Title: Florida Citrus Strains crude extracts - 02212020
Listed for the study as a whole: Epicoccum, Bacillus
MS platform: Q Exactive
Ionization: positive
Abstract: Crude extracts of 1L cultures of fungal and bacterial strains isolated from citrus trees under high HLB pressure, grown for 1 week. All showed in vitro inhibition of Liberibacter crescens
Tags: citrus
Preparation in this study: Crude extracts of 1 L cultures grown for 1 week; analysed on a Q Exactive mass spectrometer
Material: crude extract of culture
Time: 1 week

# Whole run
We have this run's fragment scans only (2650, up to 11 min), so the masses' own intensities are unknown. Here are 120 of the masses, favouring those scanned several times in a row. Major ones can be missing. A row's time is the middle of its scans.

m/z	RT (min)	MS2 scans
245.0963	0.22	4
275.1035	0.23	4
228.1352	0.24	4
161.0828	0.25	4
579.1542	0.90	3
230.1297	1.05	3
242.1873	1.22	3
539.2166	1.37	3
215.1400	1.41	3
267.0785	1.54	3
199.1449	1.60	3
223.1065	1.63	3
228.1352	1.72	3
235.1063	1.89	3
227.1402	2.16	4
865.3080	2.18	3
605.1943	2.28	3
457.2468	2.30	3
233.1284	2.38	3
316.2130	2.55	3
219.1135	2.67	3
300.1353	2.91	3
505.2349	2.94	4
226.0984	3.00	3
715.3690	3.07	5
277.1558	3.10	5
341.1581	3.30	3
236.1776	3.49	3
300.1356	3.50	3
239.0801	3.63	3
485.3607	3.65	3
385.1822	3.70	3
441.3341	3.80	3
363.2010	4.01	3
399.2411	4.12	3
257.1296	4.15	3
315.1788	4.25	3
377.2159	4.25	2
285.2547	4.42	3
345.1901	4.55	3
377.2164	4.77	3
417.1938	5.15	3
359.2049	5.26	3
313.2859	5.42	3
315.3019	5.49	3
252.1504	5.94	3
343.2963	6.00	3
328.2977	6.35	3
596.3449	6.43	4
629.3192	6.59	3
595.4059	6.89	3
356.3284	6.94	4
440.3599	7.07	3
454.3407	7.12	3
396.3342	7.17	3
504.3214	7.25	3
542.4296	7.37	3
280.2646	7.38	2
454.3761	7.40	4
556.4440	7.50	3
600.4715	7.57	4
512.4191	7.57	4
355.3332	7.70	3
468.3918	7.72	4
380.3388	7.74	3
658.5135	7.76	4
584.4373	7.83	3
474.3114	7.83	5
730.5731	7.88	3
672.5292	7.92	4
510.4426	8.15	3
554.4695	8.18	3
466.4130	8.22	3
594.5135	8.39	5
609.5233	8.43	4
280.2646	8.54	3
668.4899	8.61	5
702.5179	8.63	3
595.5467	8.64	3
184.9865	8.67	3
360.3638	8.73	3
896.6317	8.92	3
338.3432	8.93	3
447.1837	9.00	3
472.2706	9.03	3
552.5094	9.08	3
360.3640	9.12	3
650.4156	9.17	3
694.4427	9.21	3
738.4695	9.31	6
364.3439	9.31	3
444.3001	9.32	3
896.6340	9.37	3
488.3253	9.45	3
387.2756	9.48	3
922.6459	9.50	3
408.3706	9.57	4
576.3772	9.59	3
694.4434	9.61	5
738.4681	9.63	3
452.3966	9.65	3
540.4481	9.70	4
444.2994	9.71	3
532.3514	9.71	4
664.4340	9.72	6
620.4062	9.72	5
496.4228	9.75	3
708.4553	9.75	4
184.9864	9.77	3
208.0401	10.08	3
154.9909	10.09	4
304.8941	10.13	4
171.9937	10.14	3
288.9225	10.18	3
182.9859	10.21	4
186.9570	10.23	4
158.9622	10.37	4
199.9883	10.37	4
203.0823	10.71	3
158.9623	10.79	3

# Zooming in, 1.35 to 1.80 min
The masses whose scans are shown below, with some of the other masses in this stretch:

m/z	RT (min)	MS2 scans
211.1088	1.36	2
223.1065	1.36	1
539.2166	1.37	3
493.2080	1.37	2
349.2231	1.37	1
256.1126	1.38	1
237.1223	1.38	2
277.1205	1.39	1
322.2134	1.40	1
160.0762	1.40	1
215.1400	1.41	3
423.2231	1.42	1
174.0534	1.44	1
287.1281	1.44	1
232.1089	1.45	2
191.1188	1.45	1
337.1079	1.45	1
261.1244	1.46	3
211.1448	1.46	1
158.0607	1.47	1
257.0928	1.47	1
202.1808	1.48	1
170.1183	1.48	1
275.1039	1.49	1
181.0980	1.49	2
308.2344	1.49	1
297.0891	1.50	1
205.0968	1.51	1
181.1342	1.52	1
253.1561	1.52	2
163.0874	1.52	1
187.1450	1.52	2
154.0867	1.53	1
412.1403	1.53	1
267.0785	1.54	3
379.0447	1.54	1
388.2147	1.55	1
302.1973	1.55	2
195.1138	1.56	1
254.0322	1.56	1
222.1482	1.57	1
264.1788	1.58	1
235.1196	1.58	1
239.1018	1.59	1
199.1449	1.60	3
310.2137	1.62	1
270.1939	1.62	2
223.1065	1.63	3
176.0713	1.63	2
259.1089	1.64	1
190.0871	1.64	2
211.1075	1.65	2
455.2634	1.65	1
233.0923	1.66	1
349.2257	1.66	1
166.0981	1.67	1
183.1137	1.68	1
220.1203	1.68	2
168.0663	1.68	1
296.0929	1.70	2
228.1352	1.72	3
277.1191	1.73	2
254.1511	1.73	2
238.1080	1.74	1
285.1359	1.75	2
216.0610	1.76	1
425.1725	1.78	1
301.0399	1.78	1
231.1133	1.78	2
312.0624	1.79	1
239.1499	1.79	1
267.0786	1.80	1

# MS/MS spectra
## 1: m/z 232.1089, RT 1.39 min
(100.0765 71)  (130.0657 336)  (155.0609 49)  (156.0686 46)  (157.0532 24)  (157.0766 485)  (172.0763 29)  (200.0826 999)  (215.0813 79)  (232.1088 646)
The ion is C12H14N3O2+.
Peaks:
  100.0765 = C5H10NO+
  130.0657 = C9H8N+
  155.0609 = C10H7N2+ (loss of C2H7NO2)
  157.0766 = C10H9N2+ (loss of C2H5NO2)
  200.0826 = C11H10N3O+ (loss of CH4O)
  232.1088 = C12H14N3O2+ precursor

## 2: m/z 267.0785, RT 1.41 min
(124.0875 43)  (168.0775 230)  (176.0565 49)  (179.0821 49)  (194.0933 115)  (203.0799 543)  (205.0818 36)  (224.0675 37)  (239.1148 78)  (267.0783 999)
Likely formula C10H16N2O3S ([M+Na]+, ion C10H16N2NaO3S+).
Ranked candidates for C10H16N2O3S [M+Na]+:
  Cyclo(L-Pro-OMet), C[S+]([O-])CCC1NC(=O)C2CCCN2C1=O: 0.12
  not listed: 0.88
Peaks:
  179.0821 = C9H11N2O2+
  203.0799 = C9H12N2NaO2+ (loss of CH4OS)
  267.0783 = C10H16N2NaO3S+ precursor

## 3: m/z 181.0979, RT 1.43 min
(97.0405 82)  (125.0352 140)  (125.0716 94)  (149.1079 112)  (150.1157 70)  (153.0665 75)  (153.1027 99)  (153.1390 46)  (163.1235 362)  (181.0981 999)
Tentative composition C9H13N2O2+.

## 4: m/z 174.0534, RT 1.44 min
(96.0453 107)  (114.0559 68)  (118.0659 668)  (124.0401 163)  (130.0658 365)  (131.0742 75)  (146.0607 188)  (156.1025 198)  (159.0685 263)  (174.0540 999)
Tentative composition C8H9NNaO2+. Another ion of the same compound would help confirm this.

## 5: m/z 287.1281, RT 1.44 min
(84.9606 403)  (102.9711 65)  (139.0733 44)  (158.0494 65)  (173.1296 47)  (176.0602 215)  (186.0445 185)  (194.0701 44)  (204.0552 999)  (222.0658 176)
Likely calcium adduct ion: CaC11H23N2O4+.

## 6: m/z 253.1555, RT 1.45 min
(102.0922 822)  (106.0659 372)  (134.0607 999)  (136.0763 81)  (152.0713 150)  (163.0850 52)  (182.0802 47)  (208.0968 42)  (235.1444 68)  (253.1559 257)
Tentative composition C13H21N2O3+. Another ion of the same compound would help confirm this.
Peaks:
  102.0922 = C5H12NO+
  106.0659 = C7H8N+
  134.0607 = C8H8NO+
  136.0763 = C8H10NO+
  152.0713 = C8H10NO2+
  253.1559 = C13H21N2O3+ precursor

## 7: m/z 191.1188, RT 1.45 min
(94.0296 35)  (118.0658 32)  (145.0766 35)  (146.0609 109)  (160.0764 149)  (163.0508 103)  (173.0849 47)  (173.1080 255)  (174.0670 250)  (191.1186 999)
Likely formula C11H14N2O ([M+H]+, ion C11H15N2O+).
Ranked candidates for C11H14N2O [M+H]+:
  N-Methylserotonin, CNCCc1c[nH]c2ccc(O)cc12: 0.07
  1,2,3,3a,8a,9-hexahydropyrrolo[2,1-b]quinazolin-9-ol, OC1C2C=CC=CC2=NC2CCCN21: 0.05
  alline, CN1CCC2(O)c3ccccc3NC12: 0.04
  not listed: 0.84
Peaks:
  94.0296 = C5H4NO+ (loss of C6H11N)
  118.0658 = C8H8N+ (loss of C3H7NO)
  145.0766 = C9H9N2+ (loss of C2H6O)
  146.0609 = C9H8NO+ (loss of C2H7N)
  160.0764 = C10H10NO+ (loss of CH5N)
  173.0849 = C11H11NO+•
  173.1080 = C11H13N2+ (loss of H2O)
  191.1186 = C11H15N2O+ precursor

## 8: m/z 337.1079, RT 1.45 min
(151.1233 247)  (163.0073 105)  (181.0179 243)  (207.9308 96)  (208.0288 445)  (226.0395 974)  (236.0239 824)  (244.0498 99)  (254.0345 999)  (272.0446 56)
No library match. Candidate ion formulas, none certain: C12H21N2O7S+ 0.33. Fragments with one fitting formula: 151.1233 C9H15N2+.

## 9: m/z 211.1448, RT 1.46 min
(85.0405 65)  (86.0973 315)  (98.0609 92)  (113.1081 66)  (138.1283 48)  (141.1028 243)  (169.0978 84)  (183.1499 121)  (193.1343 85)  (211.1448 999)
Likely formula C11H18N2O2 ([M+H]+, ion C11H19N2O2+).
Peaks:
  85.0405 = C3H5N2O+
  86.0973 = C5H12N+
  98.0609 = C5H8NO+
  113.1081 = C6H13N2+ (loss of C5H6O2)
  138.1283 = C9H16N+ (loss of C2H3NO2)
  141.1028 = C7H13N2O+ (loss of C4H6O)
  169.0978 = C8H13N2O2+ (loss of C3H6)
  183.1499 = C10H19N2O+ (loss of CO)
  193.1343 = C11H17N2O+ (loss of H2O)
  211.1448 = C11H19N2O2+ precursor

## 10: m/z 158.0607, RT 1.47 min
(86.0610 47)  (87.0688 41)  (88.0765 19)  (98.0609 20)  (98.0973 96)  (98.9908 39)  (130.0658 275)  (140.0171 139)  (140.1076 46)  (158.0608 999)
Tentative composition C10H8NO+.

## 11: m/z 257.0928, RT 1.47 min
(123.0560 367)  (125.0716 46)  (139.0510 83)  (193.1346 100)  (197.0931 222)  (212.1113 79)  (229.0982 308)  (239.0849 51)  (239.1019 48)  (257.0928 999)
The ion is C14H13N2O3+.
Peaks:
  123.0560 = C6H7N2O+
  125.0716 = C6H9N2O+
  139.0510 = C6H7N2O2+
  229.0982 = C13H13N2O2+ (loss of CO)
  257.0928 = C14H13N2O3+ precursor

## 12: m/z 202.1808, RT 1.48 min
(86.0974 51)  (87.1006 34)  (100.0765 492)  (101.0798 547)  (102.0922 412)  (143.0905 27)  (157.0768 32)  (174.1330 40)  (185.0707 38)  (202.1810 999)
Likely formula C11H23NO2 ([M+H]+, ion C11H24NO2+).
Peaks:
  86.0974 = C5H12N+
  100.0765 = C5H10NO+
  102.0922 = C5H12NO+
  202.1810 = C11H24NO2+ precursor

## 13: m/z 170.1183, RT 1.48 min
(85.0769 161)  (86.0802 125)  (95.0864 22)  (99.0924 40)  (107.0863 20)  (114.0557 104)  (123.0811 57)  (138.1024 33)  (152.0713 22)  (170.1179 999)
Likely formula C9H15NO2 ([M+H]+, ion C9H16NO2+).

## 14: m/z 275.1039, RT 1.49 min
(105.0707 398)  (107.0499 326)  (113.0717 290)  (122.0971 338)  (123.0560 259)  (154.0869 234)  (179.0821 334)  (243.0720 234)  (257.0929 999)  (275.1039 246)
The ion is C14H15N2O4+.
Peaks:
  105.0707 = C8H9+
  107.0499 = C7H7O+
  113.0717 = C5H9N2O+
  122.0971 = C8H12N+
  123.0560 = C6H7N2O+
  154.0869 = C8H12NO2+
  179.0821 = C9H11N2O2+ (loss of C5H4O2)
  257.0929 = C14H13N2O3+ (loss of H2O)
  275.1039 = C14H15N2O4+ precursor

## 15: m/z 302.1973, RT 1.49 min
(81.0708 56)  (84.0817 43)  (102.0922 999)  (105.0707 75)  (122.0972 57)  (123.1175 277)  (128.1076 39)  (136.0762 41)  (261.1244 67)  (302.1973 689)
Tentatively CC1(C)CC(OC(=O)CCC(=O)O)CC(C)(C)N1CCO (C15H27NO5, [M+H]+).
Ranked candidates for C15H27NO5 [M+H]+:
  CC1(C)CC(OC(=O)CCC(=O)O)CC(C)(C)N1CCO: 0.64
  CC1(C)CC(O)CC(C)(C)N1CCOC(=O)CCC(=O)O: 0.05
  CCON1C(C)(C)CC(OC(=O)CCC(=O)O)CC1(C)C: 0.04
  CC(O)N1C(C)(C)CC(OC(=O)CCC(=O)O)CC1(C)C: 0.03
  not listed: 0.24
Peaks:
  81.0708 = C6H9+
  84.0817 = C5H10N+
  102.0922 = C5H12NO+
  105.0707 = C8H9+
  122.0972 = C8H12N+
  123.1175 = C9H15+
  136.0762 = C8H10NO+
  302.1973 = C15H28NO5+ precursor

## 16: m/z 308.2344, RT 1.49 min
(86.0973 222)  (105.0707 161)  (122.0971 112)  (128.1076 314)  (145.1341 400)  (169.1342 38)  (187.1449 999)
Best formula C17H29N3O2 as [M+H]+; not identified further.
Peaks:
  86.0973 = C5H12N+
  105.0707 = C8H9+
  122.0971 = C8H12N+
  128.1076 = C7H14NO+
  145.1341 = C7H17N2O+
  187.1449 = C9H19N2O2+

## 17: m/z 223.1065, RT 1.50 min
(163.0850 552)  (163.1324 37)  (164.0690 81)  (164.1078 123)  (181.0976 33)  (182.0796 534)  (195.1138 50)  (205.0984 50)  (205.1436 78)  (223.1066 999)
Tentative composition C9H16N2NaO3+.
Peaks:
  163.0850 = C7H12N2NaO+ (loss of C2H4O2)
  164.0690 = C7H11NNaO2+ (loss of C2H5NO)
  181.0976 = C9H13N2O2+
  182.0796 = C7H13NNaO3+ (loss of C2H3N)
  223.1066 = C9H16N2NaO3+ precursor

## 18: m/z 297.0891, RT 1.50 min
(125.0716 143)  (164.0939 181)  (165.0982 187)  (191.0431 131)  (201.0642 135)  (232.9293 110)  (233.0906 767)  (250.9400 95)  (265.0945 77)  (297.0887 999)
Tentative composition C11H18N2NaO4S+.
Peaks:
  125.0716 = C6H9N2O+
  191.0431 = C7H8N2NaO3+
  233.0906 = C10H14N2NaO3+ (loss of CH4OS)
  297.0887 = C11H18N2NaO4S+ precursor

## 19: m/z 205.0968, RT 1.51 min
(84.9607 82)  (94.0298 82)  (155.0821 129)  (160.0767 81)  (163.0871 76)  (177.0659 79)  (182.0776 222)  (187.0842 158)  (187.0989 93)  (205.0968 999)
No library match. Formula: undetermined. Mass differences fit C2H4 to 177.0659, C2H2O to 163.0871. Fragments with one fitting formula: 155.0821 C7H11N2O2+, 94.0298 C5H4NO+.

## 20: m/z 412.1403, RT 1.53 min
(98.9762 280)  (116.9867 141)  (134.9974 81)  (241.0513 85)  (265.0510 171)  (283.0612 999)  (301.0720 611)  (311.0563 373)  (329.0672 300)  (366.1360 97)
Tentative composition C22H22NO7+.
Peaks:
  241.0513 = C14H9O4+
  265.0510 = C16H9O4+
  283.0612 = C16H11O5+
  301.0720 = C16H13O6+
  311.0563 = C17H11O6+
  329.0672 = C17H13O7+ (loss of C5H9N)
  366.1360 = C21H20NO5+ (loss of CH2O2)

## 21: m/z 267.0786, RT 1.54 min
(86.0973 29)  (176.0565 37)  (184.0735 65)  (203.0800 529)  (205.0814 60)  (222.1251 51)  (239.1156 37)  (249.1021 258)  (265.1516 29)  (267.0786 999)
Likely formula C10H16N2O3S ([M+Na]+, ion C10H16N2NaO3S+). This scan alone may not settle the call.
Peaks:
  86.0973 = C5H12N+
  203.0800 = C9H12N2NaO2+ (loss of CH4OS)
  267.0786 = C10H16N2NaO3S+ precursor

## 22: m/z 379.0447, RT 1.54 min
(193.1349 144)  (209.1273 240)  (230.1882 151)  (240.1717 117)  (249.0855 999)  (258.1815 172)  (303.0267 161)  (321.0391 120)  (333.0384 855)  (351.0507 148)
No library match. Candidate ion formulas, none certain: C10H18N2NaO8P2+ 0.55. The first would be C10H18N2O8P2 as [M+Na]+. If C10H18N2NaO8P2+: assigned product ions: 351.0507 C9H18N2NaO7P2+, 333.0384 C9H16N2NaO6P2+, 321.0391 C8H16N2NaO6P2+, 209.1273 C9H18N2NaO2+. Mass differences fit CO to 351.0507, CH2O2 to 333.0384.

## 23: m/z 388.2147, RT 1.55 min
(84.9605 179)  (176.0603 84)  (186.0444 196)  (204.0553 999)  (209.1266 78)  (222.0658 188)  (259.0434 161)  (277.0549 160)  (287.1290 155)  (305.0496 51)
Likely calcium adduct ion: CaC18H36O6+.

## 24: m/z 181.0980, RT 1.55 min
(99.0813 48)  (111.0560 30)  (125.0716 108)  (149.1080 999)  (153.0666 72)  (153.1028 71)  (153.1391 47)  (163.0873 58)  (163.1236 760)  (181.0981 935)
Tentative composition C9H13N2O2+.

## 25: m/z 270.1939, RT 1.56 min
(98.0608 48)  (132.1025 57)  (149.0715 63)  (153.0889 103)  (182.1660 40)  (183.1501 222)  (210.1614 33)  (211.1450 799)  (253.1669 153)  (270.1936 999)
[M+H]+ of C12H23N5O2; a weak lead is cyclo(L-Leu-Arg), CC(C)CC1NC(=O)C(CCCNC(=N)N)NC1=O or something close to it. Likely class: Carboxylic acids and derivatives.
Ranked candidates for C12H23N5O2 [M+H]+:
  cyclo(L-Leu-Arg), CC(C)CC1NC(=O)C(CCCNC(=N)N)NC1=O: 0.36
  CCC(C)C1NC(=O)C(CCCNC(=N)N)NC1=O (in silico): 0.08
  not listed: 0.56
Peaks:
  98.0608 = C5H8NO+
  132.1025 = C6H14NO2+
  182.1660 = C10H20N3+ (loss of C2H4N2O2)
  183.1501 = C10H19N2O+ (loss of C2H5N3O)
  210.1614 = C11H20N3O+ (loss of CH4N2O)
  211.1450 = C11H19N2O2+ (loss of CH5N3)
  253.1669 = C12H21N4O2+ (loss of NH3)
  270.1936 = C12H24N5O2+ precursor

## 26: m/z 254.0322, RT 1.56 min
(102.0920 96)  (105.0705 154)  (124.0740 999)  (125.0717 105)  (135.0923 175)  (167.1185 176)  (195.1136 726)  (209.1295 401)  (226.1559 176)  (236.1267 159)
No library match. Formula: undetermined. Fragments with one fitting formula: 105.0705 C8H9+, 102.0920 C5H12NO+.

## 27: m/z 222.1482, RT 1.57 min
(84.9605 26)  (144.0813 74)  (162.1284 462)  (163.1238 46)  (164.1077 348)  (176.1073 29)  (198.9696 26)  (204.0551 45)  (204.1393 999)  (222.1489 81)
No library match. Formula: undetermined. Fragments with one fitting formula: 164.1077 C10H14NO+, 162.1284 C11H16N+.

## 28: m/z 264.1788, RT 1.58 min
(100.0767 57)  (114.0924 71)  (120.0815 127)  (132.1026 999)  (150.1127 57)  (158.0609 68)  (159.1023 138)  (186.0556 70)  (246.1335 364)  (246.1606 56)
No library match. Formula: undetermined. Fragments with one fitting formula: 150.1127 C6H16NO3+, 120.0815 C8H10N+.

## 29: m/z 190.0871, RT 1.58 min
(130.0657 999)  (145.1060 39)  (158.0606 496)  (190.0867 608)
Likely formula C11H11NO2 ([M+H]+, ion C11H12NO2+).
Ranked candidates for C11H11NO2 [M+H]+:
  5-(methoxymethyl)quinolin-8-ol, COCc1ccc(O)c2ncccc12: 0.07
  methyl 1-methyl-1H-indole-3-carboxylate, COC(=O)c1cn(C)c2ccccc12: 0.04
  not listed: 0.89
Peaks:
  130.0657 = C9H8N+ (loss of C2H4O2)
  158.0606 = C10H8NO+ (loss of CH4O)
  190.0867 = C11H12NO2+ precursor

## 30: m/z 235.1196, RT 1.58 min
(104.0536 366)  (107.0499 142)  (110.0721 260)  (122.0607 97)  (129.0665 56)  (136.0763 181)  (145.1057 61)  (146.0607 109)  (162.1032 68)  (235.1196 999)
Tentative composition C11H15N4O2+.
Peaks:
  107.0499 = C7H7O+
  110.0721 = C5H8N3+
  122.0607 = C7H8NO+
  129.0665 = C5H9N2O2+
  136.0763 = C8H10NO+ (loss of C3H5N3O)
  146.0607 = C9H8NO+ (loss of C2H7N3O)
  162.1032 = C9H12N3+ (loss of C2H3NO2)
  235.1196 = C11H15N4O2+ precursor

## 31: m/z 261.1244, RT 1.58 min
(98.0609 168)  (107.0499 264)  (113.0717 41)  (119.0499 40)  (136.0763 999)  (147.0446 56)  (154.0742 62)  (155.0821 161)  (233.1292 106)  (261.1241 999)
Neutral formula C14H16N2O3 ([M+H]+); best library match cyclo(tyrosyl-prolyl), SMILES O=C1NC(Cc2ccc(O)cc2)C(=O)N2CCCC12. Regioisomers cannot be ruled out by MS2. Belongs to Organic acids and derivatives / Carboxylic acids and derivatives.
Peaks:
  98.0609 = C5H8NO+
  107.0499 = C7H7O+ hydroxybenzyl
  113.0717 = C5H9N2O+
  119.0499 = C8H7O+
  136.0763 = C8H10NO+ tyrosine immonium
  147.0446 = C9H7O2+
  155.0821 = C7H11N2O2+ (*C1NC(=O)C2CCCN2C1=O)
  233.1292 = C13H17N2O2+ (loss of CO)
  261.1241 = C14H17N2O3+ precursor

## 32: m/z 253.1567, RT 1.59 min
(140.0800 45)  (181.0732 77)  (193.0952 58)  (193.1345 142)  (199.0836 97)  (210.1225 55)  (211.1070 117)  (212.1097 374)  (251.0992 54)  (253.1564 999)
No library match. Formula: undetermined. Mass differences fit C2H4O2 to 193.1345.

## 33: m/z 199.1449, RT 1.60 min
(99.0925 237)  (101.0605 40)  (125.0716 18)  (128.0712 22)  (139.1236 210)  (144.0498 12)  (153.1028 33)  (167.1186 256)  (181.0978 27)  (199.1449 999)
The ion is C10H19N2O2+.
Peaks:
  99.0925 = C5H11N2+
  101.0605 = C5H9O2+ (loss of C5H10N2)
  125.0716 = C6H9N2O+ (loss of C4H10O)
  128.0712 = C6H10NO2+ (loss of C4H9N)
  139.1236 = C8H15N2+ (loss of C2H4O2)
  153.1028 = C8H13N2O+ (loss of C2H6O)
  167.1186 = C9H15N2O+ (loss of CH4O)
  199.1449 = C10H19N2O2+ precursor

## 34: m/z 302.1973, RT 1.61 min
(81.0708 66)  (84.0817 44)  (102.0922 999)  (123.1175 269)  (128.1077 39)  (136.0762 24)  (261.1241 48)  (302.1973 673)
Tentatively CC1(C)CC(OC(=O)CCC(=O)O)CC(C)(C)N1CCO (C15H27NO5, [M+H]+).
Ranked candidates for C15H27NO5 [M+H]+:
  CC1(C)CC(OC(=O)CCC(=O)O)CC(C)(C)N1CCO: 0.65
  CC1(C)CC(O)CC(C)(C)N1CCOC(=O)CCC(=O)O: 0.05
  CCON1C(C)(C)CC(OC(=O)CCC(=O)O)CC1(C)C: 0.04
  CC(O)N1C(C)(C)CC(OC(=O)CCC(=O)O)CC1(C)C: 0.03
  not listed: 0.23
Peaks:
  81.0708 = C6H9+
  84.0817 = C5H10N+
  102.0922 = C5H12NO+
  123.1175 = C9H15+
  302.1973 = C15H28NO5+ precursor

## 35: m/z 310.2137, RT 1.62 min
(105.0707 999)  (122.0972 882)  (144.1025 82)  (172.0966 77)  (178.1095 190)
Tentative composition C16H28N3O3+.
Peaks:
  105.0707 = C8H9+
  122.0972 = C8H12N+
  144.1025 = C7H14NO2+

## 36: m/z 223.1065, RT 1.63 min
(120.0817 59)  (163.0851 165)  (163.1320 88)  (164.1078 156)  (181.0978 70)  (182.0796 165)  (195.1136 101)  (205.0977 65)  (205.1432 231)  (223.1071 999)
Tentative composition C9H16N2NaO3+. Another ion of the same compound would help confirm this.

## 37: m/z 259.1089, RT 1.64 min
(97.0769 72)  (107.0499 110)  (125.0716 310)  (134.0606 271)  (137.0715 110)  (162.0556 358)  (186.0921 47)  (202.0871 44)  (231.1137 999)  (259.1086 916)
The ion is C14H15N2O3+. Likely class: Carboxylic acids and derivatives.
Peaks:
  97.0769 = C5H9N2+
  107.0499 = C7H7O+
  125.0716 = C6H9N2O+
  134.0606 = C8H8NO+
  137.0715 = C7H9N2O+
  162.0556 = C9H8NO2+ (loss of C5H7NO)
  186.0921 = C12H12NO+ (loss of C2H3NO2)
  202.0871 = C12H12NO2+ (loss of C2H3NO)
  231.1137 = C13H15N2O2+ (loss of CO)
  259.1086 = C14H15N2O3+ precursor

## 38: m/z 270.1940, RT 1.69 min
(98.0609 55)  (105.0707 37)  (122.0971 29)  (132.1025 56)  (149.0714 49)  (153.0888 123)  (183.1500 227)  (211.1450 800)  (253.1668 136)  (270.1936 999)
Likely formula C12H23N5O2 ([M+H]+, ion C12H24N5O2+). Likely class: Carboxylic acids and derivatives.
Ranked candidates for C12H23N5O2 [M+H]+:
  cyclo(L-Leu-Arg), CC(C)CC1NC(=O)C(CCCNC(=N)N)NC1=O: 0.42
  CCC(C)C1NC(=O)C(CCCNC(=N)N)NC1=O (in silico): 0.08
  not listed: 0.50
Peaks:
  98.0609 = C5H8NO+
  105.0707 = C8H9+
  132.1025 = C6H14NO2+
  183.1500 = C10H19N2O+ (loss of C2H5N3O)
  211.1450 = C11H19N2O2+ (loss of CH5N3)
  253.1668 = C12H21N4O2+ (loss of NH3)
  270.1936 = C12H24N5O2+ precursor

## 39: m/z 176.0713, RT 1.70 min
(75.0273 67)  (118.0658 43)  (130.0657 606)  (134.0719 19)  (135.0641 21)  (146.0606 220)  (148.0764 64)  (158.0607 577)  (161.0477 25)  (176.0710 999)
The ion is C10H10NO2+.
Peaks:
  118.0658 = C8H8N+ (loss of C2H2O2)
  130.0657 = C9H8N+ (loss of CH2O2)
  146.0606 = C9H8NO+ (loss of CH2O)
  148.0764 = C9H10NO+ (loss of CO)
  158.0607 = C10H8NO+ (loss of H2O)
  176.0710 = C10H10NO2+ precursor

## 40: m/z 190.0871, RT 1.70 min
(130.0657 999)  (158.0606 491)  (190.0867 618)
Likely formula C11H11NO2 ([M+H]+, ion C11H12NO2+).
Ranked candidates for C11H11NO2 [M+H]+:
  5-(methoxymethyl)quinolin-8-ol, COCc1ccc(O)c2ncccc12: 0.11
  not listed: 0.89
Peaks:
  130.0657 = C9H8N+ (loss of C2H4O2)
  158.0606 = C10H8NO+ (loss of CH4O)
  190.0867 = C11H12NO2+ precursor

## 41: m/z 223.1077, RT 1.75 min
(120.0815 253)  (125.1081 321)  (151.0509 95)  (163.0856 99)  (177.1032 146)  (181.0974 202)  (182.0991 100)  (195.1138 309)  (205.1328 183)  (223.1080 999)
Tentative composition C11H15N2O3+. This scan alone may not settle the call.
Peaks:
  120.0815 = C8H10N+
  125.1081 = C7H13N2+ (loss of C4H2O3)
  151.0509 = C7H7N2O2+ (loss of C4H8O)
  177.1032 = C10H13N2O+ (loss of CH2O2)
  181.0974 = C9H13N2O2+ (loss of C2H2O)
  195.1138 = C10H15N2O2+ (loss of CO)
  223.1080 = C11H15N2O3+ precursor

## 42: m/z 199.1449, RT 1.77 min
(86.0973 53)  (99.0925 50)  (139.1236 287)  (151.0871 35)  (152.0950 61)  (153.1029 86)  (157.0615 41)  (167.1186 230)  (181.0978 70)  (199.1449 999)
The ion is C10H19N2O2+.
Peaks:
  86.0973 = C5H12N+
  99.0925 = C5H11N2+
  139.1236 = C8H15N2+ (loss of C2H4O2)
  151.0871 = C8H11N2O+
  152.0950 = C8H12N2O+•
  153.1029 = C8H13N2O+ (loss of C2H6O)
  167.1186 = C9H15N2O+ (loss of CH4O)
  199.1449 = C10H19N2O2+ precursor

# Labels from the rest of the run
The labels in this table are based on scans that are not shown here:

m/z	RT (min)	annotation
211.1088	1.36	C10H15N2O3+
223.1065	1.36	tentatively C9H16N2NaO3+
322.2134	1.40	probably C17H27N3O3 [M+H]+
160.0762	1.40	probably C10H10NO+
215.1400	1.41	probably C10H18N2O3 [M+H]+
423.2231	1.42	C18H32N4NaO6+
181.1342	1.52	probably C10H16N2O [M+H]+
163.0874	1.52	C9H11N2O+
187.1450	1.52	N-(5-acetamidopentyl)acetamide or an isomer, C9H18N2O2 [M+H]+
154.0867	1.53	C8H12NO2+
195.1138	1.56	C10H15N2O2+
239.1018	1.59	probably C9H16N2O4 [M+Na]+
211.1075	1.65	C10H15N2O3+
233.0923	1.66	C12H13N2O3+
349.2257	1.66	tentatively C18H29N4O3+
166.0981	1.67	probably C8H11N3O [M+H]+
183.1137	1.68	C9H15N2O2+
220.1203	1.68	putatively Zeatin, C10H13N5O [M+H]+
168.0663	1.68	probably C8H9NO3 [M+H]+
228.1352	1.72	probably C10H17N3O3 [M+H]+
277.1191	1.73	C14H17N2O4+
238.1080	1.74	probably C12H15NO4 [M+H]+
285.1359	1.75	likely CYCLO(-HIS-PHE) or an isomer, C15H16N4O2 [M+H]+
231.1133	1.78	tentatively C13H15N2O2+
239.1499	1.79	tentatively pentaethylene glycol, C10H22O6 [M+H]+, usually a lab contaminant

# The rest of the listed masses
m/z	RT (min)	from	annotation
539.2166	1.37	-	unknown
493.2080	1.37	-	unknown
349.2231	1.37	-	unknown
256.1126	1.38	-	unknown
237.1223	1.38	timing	probably [M+Na]+ of the molecule that gives 215.1400 (C10H18N2O3)
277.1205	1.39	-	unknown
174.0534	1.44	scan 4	tentatively C8H9NNaO2+
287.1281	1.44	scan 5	probably a calcium adduct ion
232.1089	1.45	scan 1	C12H14N3O2+
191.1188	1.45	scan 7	probably C11H14N2O [M+H]+
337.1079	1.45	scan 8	unknown
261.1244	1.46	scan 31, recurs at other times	putatively cyclo(tyrosyl-prolyl), C14H16N2O3 [M+H]+ (perhaps background, or a peak's tail)
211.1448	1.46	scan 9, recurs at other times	probably C11H18N2O2 [M+H]+ (perhaps background, or a peak's tail)
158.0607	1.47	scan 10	tentatively C10H8NO+
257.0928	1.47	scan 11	C14H13N2O3+
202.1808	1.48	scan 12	probably C11H23NO2 [M+H]+
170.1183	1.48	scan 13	probably C9H15NO2 [M+H]+
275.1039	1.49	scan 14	C14H15N2O4+
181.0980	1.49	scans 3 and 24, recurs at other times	tentatively C9H13N2O2+ (perhaps background, or a peak's tail)
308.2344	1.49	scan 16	probably C17H29N3O2 [M+H]+
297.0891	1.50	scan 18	tentatively C11H18N2NaO4S+
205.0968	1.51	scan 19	unknown
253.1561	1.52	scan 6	tentatively C13H21N2O3+
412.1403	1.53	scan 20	tentatively C22H22NO7+
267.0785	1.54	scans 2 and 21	probably C10H16N2O3S [M+Na]+
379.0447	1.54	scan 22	unknown
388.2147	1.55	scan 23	probably a calcium adduct ion
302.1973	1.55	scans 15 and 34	tentatively CC1(C)CC(OC(=O)CCC(=O)O)CC(C)(C)N1CCO, C15H27NO5 [M+H]+, usually a lab contaminant
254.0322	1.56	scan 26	unknown
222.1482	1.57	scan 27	unknown
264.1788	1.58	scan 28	unknown
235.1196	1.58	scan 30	tentatively C11H15N4O2+
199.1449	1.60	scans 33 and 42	C10H19N2O2+
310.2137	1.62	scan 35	tentatively C16H28N3O3+
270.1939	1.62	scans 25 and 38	tentatively cyclo(L-Leu-Arg) or an isomer, C12H23N5O2 [M+H]+
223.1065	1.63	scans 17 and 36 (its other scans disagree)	tentatively C9H16N2NaO3+
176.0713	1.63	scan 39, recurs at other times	C10H10NO2+ (perhaps background, or a peak's tail)
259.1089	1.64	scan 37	C14H15N2O3+
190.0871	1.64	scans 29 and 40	probably C11H11NO2 [M+H]+
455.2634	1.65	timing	probably [2M+H]+ of the molecule that gives 228.1352 (C10H17N3O3)
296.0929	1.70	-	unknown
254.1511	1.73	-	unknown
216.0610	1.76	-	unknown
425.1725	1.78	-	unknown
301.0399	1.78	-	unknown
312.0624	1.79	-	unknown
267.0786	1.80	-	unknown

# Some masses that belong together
- At 1.41 min, 2 masses probably come from one molecule, C10H18N2O3: 215.1400 [M+H]+ and 237.1223 [M+Na]+.
- At 1.72 min, 2 masses probably come from one molecule, C10H17N3O3: 228.1352 [M+H]+ and 455.2634 [2M+H]+.